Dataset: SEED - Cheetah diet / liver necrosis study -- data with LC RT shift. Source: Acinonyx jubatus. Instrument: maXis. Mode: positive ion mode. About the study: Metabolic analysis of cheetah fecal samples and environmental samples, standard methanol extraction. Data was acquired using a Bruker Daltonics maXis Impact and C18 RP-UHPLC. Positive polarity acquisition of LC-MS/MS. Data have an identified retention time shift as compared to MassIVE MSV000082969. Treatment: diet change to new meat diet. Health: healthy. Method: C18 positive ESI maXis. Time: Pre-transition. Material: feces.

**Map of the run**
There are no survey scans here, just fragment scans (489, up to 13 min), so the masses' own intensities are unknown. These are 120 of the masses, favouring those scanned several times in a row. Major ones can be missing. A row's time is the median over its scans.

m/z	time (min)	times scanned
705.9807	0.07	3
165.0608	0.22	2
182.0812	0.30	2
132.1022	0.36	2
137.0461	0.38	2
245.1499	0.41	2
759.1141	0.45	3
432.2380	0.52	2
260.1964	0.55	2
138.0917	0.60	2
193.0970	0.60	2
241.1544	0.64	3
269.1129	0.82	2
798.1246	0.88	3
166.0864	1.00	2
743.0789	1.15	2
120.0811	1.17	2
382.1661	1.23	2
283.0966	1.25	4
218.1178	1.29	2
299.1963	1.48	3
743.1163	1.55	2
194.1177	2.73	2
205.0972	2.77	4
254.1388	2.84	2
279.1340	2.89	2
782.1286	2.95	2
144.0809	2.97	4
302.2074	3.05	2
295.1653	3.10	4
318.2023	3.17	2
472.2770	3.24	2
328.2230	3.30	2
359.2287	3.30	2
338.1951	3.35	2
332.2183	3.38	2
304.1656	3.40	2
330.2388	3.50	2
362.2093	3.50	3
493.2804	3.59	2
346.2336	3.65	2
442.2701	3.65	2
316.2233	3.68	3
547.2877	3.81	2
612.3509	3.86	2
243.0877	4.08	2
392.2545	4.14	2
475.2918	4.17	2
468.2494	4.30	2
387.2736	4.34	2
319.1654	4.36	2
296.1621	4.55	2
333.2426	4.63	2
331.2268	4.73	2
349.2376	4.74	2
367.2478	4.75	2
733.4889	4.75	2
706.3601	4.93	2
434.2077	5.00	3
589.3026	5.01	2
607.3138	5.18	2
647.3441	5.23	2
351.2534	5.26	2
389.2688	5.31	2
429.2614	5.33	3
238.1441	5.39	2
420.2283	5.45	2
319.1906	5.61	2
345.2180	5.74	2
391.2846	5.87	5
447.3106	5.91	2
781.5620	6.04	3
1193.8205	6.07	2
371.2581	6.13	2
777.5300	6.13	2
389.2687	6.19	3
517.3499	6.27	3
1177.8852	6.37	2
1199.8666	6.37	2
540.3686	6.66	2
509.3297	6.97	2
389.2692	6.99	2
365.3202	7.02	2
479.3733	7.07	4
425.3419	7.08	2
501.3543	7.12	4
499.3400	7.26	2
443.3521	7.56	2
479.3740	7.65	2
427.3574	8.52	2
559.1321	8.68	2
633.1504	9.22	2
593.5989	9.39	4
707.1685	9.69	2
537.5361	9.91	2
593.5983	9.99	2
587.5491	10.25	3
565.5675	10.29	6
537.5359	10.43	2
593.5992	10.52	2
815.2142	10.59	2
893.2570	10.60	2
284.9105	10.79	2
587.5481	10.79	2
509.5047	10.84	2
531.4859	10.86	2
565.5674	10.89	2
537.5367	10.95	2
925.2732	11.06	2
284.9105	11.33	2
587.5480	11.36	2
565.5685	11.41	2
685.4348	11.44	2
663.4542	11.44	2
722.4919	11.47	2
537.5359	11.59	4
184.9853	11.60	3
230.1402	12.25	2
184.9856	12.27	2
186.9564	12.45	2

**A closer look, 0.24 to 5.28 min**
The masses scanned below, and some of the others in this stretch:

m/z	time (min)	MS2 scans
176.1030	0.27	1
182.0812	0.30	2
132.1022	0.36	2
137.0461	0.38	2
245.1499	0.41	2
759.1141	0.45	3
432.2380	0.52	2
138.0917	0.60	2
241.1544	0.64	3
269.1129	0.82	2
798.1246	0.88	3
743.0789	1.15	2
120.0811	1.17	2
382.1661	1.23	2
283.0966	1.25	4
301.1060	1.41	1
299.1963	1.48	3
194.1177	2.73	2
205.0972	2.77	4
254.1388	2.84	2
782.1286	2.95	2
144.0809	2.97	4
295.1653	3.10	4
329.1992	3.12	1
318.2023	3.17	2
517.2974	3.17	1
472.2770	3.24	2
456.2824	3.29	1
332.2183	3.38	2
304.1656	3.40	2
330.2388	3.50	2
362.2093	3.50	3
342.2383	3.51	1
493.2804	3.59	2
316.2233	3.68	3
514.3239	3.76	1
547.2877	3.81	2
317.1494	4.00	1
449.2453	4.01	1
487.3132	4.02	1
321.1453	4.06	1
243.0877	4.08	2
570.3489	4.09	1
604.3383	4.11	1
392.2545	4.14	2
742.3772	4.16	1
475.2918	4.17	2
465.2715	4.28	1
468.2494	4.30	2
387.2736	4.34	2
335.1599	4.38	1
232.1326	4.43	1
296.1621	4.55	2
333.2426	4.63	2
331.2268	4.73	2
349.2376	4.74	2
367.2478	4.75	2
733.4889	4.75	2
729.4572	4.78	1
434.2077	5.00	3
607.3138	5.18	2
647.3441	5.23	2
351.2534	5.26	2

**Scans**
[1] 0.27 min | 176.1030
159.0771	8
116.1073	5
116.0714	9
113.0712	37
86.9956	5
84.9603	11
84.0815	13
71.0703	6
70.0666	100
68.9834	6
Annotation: Composition C6H14N3O3+; not identified further. Another ion of the same compound would help confirm this.

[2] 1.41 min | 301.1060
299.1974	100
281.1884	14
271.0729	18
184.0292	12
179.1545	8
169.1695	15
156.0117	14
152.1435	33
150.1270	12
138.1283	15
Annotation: By mass alone: 152.1435 C10H18N+, 138.1283 C9H16N+. No formula scored well. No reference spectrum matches.

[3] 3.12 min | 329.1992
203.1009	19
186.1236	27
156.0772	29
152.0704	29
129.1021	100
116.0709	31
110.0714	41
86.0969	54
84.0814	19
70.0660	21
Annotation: By mass alone: 156.0772 C6H10N3O2+, 152.0704 C8H10NO2+, 129.1021 C6H13N2O+, 116.0709 C5H10NO2+, 110.0714 C5H8N3+, 86.0969 C5H12N+, 84.0814 C5H10N+. Possible markers: 110.0714 (histidine immonium), 86.0969 (leucine or isoleucine immonium), 84.0814 (lysine or pipecolate immonium). No formula scored well. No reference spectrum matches.

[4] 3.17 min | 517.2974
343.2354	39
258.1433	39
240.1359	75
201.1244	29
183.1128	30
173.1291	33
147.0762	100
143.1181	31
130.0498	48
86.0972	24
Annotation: Best ion formula, uncertain: C22H41N6O8+. Another ion of the same compound would help confirm this.
Peak formulas, by exact mass:
86.0972: C5H12N+
130.0498: C5H8NO3+
143.1181: C7H15N2O+
147.0762: C5H11N2O3+
173.1291: C8H17N2O2+
183.1128: C9H15N2O2+
201.1244: C9H17N2O3+
240.1359: C13H20O4+•
258.1433: C9H18N6O3+•
343.2354: C16H31N4O4+

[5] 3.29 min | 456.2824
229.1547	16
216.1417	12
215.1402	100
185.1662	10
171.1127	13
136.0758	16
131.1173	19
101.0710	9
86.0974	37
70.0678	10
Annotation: Ion C21H38N5O6+, likely [M+H]+ of C21H37N5O6; structure open. Class: Polypeptides. A better scan would help confirm this.
Peak formulas, by exact mass:
86.0974: C5H12N+
101.0710: C4H9N2O+
131.1173: C6H15N2O+
136.0758: C8H10NO+
171.1127: C8H15N2O2+
185.1662: C10H21N2O+
215.1402: C10H19N2O3+
229.1547: C11H21N2O3+

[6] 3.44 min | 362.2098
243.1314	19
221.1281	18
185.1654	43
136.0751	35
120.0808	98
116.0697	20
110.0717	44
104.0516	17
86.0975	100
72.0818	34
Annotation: By mass alone: 120.0808 C8H10N+, 110.0717 C5H8N3+. Possible markers: 120.0808 (phenylalanine immonium), 110.0717 (histidine immonium). No formula scored well. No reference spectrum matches.

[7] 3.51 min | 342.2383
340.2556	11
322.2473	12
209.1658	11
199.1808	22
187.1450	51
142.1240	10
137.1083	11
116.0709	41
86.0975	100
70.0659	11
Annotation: Ion C17H32N3O4+, likely [M+H]+ of C17H31N3O4; structure open.
Structure candidates for C17H31N3O4 [M+H]+, most likely first:
Ile-Ile-Pro, CCC(C)C(N)C(=O)NC(C(=O)N1CCCC1C(=O)O)C(C)CC 0.23
Ile-Leu-Pro, CCC(C)C(N)C(=O)NC(CC(C)C)C(=O)N1CCCC1C(=O)O 0.16
Leu-Leu-Pro, CC(C)CC(N)C(=O)NC(CC(C)C)C(=O)N1CCCC1C(=O)O 0.14
Leu-Ile-Pro, CCC(C)C(NC(=O)C(N)CC(C)C)C(=O)N1CCCC1C(=O)O 0.09
none of these 0.38
Peak formulas, by exact mass:
70.0659: C4H8N+
86.0975: C5H12N+
116.0709: C5H10NO2+
137.1083: C8H13N2+
187.1450: C9H19N2O2+
199.1808: C11H23N2O+
209.1658: C12H21N2O+

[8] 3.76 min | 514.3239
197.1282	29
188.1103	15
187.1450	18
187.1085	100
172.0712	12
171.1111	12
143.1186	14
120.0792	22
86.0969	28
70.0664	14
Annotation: Best ion formula, uncertain: C24H44N5O7+. Another ion of the same compound would help confirm this.
Peak formulas, by exact mass:
86.0969: C5H12N+
143.1186: C7H15N2O+
172.0712: C6H10N3O3+
187.1085: C8H15N2O3+
187.1450: C9H19N2O2+
197.1282: C10H17N2O2+

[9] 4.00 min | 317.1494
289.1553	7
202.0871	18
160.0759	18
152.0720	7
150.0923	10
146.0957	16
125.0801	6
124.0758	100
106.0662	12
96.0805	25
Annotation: Ion C17H21N2O4+, likely [M+H]+ of C17H20N2O4; structure open. Class: Carboxylic acids and derivatives.
Peak formulas, by exact mass:
96.0805: C6H10N+
106.0662: C7H8N+
124.0758: C7H10NO+
150.0923: C9H12NO+
160.0759: C10H10NO+
202.0871: C12H12NO2+
289.1553: C16H21N2O3+

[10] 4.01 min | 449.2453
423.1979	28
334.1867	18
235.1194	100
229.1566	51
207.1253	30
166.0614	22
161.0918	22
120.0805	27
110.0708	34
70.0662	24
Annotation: Probably not a sample metabolite as such: magnesium adduct ion, MgC17H37N4O8+.

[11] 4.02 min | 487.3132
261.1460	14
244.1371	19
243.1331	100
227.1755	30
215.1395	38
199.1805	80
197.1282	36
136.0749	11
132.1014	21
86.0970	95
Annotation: Ion C23H43N4O7+, likely [M+H]+ of C23H42N4O7; structure open.
Peak formulas, by exact mass:
86.0970: C5H12N+
132.1014: C6H14NO2+
136.0749: C6H8N4+•
197.1282: C10H17N2O2+
199.1805: C11H23N2O+
215.1395: C10H19N2O3+
227.1755: C12H23N2O2+

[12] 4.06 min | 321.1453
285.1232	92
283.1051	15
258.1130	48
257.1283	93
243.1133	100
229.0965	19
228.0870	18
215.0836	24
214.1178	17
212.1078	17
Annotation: Best ion formula, uncertain: C16H21N2O5+. Another ion of the same compound would help confirm this.
Peak formulas, by exact mass:
212.1078: C14H14NO+
228.0870: C10H14NO5+
243.1133: C14H15N2O2+
257.1283: C15H17N2O2+
258.1130: C15H16NO3+
285.1232: C16H17N2O3+

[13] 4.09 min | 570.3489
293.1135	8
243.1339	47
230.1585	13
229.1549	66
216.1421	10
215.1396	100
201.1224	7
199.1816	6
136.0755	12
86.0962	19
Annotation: Ion C27H48N5O8+, likely [M+H]+ of C27H47N5O8; structure open.
Peak formulas, by exact mass:
86.0962: C5H12N+
136.0755: C8H10NO+
199.1816: C11H23N2O+
215.1396: C10H19N2O3+
229.1549: C11H21N2O3+
243.1339: C11H19N2O4+
293.1135: C14H17N2O5+

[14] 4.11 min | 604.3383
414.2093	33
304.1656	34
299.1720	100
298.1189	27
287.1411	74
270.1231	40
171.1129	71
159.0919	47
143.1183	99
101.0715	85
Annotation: Ion C27H50N5O8S+, likely [M+H]+ of C27H49N5O8S; structure open. Class: Carboxylic acids and derivatives. A better scan would help confirm this.
Peak formulas, by exact mass:
101.0715: C4H9N2O+
143.1183: C7H15N2O+
159.0919: C10H11N2+
171.1129: C8H15N2O2+
270.1231: C7H20N5O4S+
287.1411: C11H21N5O2S+•
299.1720: C13H23N4O4+
304.1656: C16H22N3O3+
414.2093: C24H32NO3S+

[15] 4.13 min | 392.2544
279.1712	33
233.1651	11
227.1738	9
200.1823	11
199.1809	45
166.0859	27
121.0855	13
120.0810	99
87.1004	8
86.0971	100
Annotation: Ion C21H34N3O4+, likely [M+H]+ of C21H33N3O4; structure open. Class: Polypeptides.
Structure candidates for C21H33N3O4 [M+H]+, most likely first:
Leu-Leu-Phe, CC(C)CC(N)C(=O)NC(CC(C)C)C(=O)NC(Cc1ccccc1)C(=O)O 0.14
Ile-Leu-Phe, CCC(C)C(N)C(=O)NC(CC(C)C)C(=O)NC(Cc1ccccc1)C(=O)O 0.05
Ile-Ile-Phe, CCC(C)C(N)C(=O)NC(C(=O)NC(Cc1ccccc1)C(=O)O)C(C)CC 0.04
Leu-Ile-Phe, CCC(C)C(NC(=O)C(N)CC(C)C)C(=O)NC(Cc1ccccc1)C(=O)O 0.03
none of these 0.74
Peak formulas, by exact mass:
86.0971: C5H12N+
120.0810: C8H10N+
166.0859: C9H12NO2+
199.1809: C11H23N2O+
233.1651: C14H21N2O+
279.1712: C15H23N2O3+

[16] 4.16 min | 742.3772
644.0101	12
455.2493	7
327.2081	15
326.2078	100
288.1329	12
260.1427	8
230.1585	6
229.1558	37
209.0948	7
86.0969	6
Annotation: Best ion formula, uncertain: C36H52N7O10+. Another ion of the same compound would help confirm this.
Peak formulas, by exact mass:
86.0969: C5H12N+
229.1558: C11H21N2O3+
326.2078: C16H28N3O4+
327.2081: C20H27N2O2+
455.2493: C33H31N2+

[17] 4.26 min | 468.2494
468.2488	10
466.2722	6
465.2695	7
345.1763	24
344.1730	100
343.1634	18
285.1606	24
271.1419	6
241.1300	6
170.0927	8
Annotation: Best ion formula, uncertain: C26H34N3O5+. A better scan would help confirm this.
Peak formulas, by exact mass:
170.0927: C7H12N3O2+
285.1606: C17H21N2O2+
344.1730: C19H24N2O4+•
468.2488: C26H34N3O5+ precursor

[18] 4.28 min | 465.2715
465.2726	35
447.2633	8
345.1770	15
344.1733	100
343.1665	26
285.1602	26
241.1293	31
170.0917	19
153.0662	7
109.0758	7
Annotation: By mass alone: 153.0662 C7H9N2O2+, 109.0758 C6H9N2+. No formula scored well. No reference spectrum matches.

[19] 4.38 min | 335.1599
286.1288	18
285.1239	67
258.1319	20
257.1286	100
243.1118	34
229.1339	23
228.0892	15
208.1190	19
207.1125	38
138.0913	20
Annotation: Probably not a sample metabolite as such: calcium adduct ion, CaC11H27N4O5+.

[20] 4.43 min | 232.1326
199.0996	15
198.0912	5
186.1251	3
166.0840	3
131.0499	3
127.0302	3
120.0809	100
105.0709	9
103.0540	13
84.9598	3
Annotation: Best ion formula, uncertain: C14H18NO2+.
Peak formulas, by exact mass:
103.0540: C8H7+
105.0709: C8H9+
120.0809: C8H10N+
198.0912: C13H12NO+
199.0996: C13H13NO+•

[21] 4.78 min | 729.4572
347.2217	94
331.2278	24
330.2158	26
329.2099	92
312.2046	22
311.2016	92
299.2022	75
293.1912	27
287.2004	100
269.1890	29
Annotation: Best ion formula, uncertain: C42H65O10+.
Peak formulas, by exact mass:
287.2004: C19H27O2+
293.1912: C21H25O+
311.2016: C21H27O2+
331.2278: C21H31O3+
347.2217: C21H31O4+

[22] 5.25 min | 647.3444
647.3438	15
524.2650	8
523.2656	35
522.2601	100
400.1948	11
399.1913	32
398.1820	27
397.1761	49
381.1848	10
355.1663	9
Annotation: Best ion formula, uncertain: C36H47N4O7+.
Peak formulas, by exact mass:
355.1663: C20H23N2O4+
381.1848: C27H25O2+
397.1761: C22H25N2O5+
399.1913: C22H27N2O5+
522.2601: C29H36N3O6+
647.3438: C36H47N4O7+ precursor

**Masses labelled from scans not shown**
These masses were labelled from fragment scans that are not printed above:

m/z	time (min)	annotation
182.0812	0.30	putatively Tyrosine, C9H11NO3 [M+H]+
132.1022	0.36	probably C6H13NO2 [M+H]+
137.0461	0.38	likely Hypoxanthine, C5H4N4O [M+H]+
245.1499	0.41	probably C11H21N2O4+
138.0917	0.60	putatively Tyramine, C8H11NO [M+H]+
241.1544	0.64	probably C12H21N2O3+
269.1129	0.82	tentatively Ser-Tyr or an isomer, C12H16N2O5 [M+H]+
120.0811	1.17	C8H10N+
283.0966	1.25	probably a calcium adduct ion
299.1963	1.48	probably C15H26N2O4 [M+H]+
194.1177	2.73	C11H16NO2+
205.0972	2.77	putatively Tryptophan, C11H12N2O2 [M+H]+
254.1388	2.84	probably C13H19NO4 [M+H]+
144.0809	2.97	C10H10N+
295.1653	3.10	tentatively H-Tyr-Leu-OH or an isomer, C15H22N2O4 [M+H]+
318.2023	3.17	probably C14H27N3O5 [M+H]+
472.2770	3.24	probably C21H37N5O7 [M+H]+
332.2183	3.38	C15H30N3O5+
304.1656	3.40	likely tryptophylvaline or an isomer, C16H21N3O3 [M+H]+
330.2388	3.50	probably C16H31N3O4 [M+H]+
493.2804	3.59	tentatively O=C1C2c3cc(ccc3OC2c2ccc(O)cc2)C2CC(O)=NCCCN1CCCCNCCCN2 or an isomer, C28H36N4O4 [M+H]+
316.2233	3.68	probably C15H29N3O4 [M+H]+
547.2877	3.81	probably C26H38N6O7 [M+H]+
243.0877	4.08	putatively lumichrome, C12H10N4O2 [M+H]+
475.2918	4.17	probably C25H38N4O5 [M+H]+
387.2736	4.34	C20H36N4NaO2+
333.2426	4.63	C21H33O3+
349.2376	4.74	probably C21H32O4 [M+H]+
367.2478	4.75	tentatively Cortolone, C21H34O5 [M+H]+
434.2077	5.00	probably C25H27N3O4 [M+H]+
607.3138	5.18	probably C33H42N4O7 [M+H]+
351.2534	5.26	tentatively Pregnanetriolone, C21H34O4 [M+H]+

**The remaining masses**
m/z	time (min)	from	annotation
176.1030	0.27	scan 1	probably C6H14N3O3+
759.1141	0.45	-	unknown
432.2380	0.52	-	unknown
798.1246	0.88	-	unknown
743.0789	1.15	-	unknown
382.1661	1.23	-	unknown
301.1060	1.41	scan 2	unknown
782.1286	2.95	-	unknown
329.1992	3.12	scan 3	unknown
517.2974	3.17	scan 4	tentatively C22H41N6O8+
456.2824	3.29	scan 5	probably C21H37N5O6 [M+H]+
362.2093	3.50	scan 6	unknown
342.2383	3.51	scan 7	probably C17H31N3O4 [M+H]+
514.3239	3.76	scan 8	tentatively C24H44N5O7+
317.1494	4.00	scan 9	probably C17H20N2O4 [M+H]+
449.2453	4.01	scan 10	probably a magnesium adduct ion
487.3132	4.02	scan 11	probably C23H42N4O7 [M+H]+
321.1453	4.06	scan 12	tentatively C16H21N2O5+
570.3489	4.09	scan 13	probably C27H47N5O8 [M+H]+
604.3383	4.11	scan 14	probably C27H49N5O8S [M+H]+
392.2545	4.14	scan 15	probably C21H33N3O4 [M+H]+
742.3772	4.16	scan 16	tentatively C36H52N7O10+
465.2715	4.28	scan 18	unknown
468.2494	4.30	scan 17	tentatively C26H34N3O5+
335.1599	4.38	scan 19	probably a calcium adduct ion
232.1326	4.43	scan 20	tentatively C14H18NO2+
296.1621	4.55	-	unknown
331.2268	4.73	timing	probably [M+H-2H2O]+ of the molecule that gives 367.2478 (tentatively Cortolone)
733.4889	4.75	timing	probably [2M+H]+ of the molecule that gives 367.2478 (tentatively Cortolone)
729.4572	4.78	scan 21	tentatively C42H65O10+
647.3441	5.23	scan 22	tentatively C36H47N4O7+

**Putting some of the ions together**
- At 4.75 min, 3 masses probably come from one molecule, tentatively Cortolone (C21H34O5): 367.2478 [M+H]+, 331.2268 [M+H-2H2O]+ and 733.4889 [2M+H]+.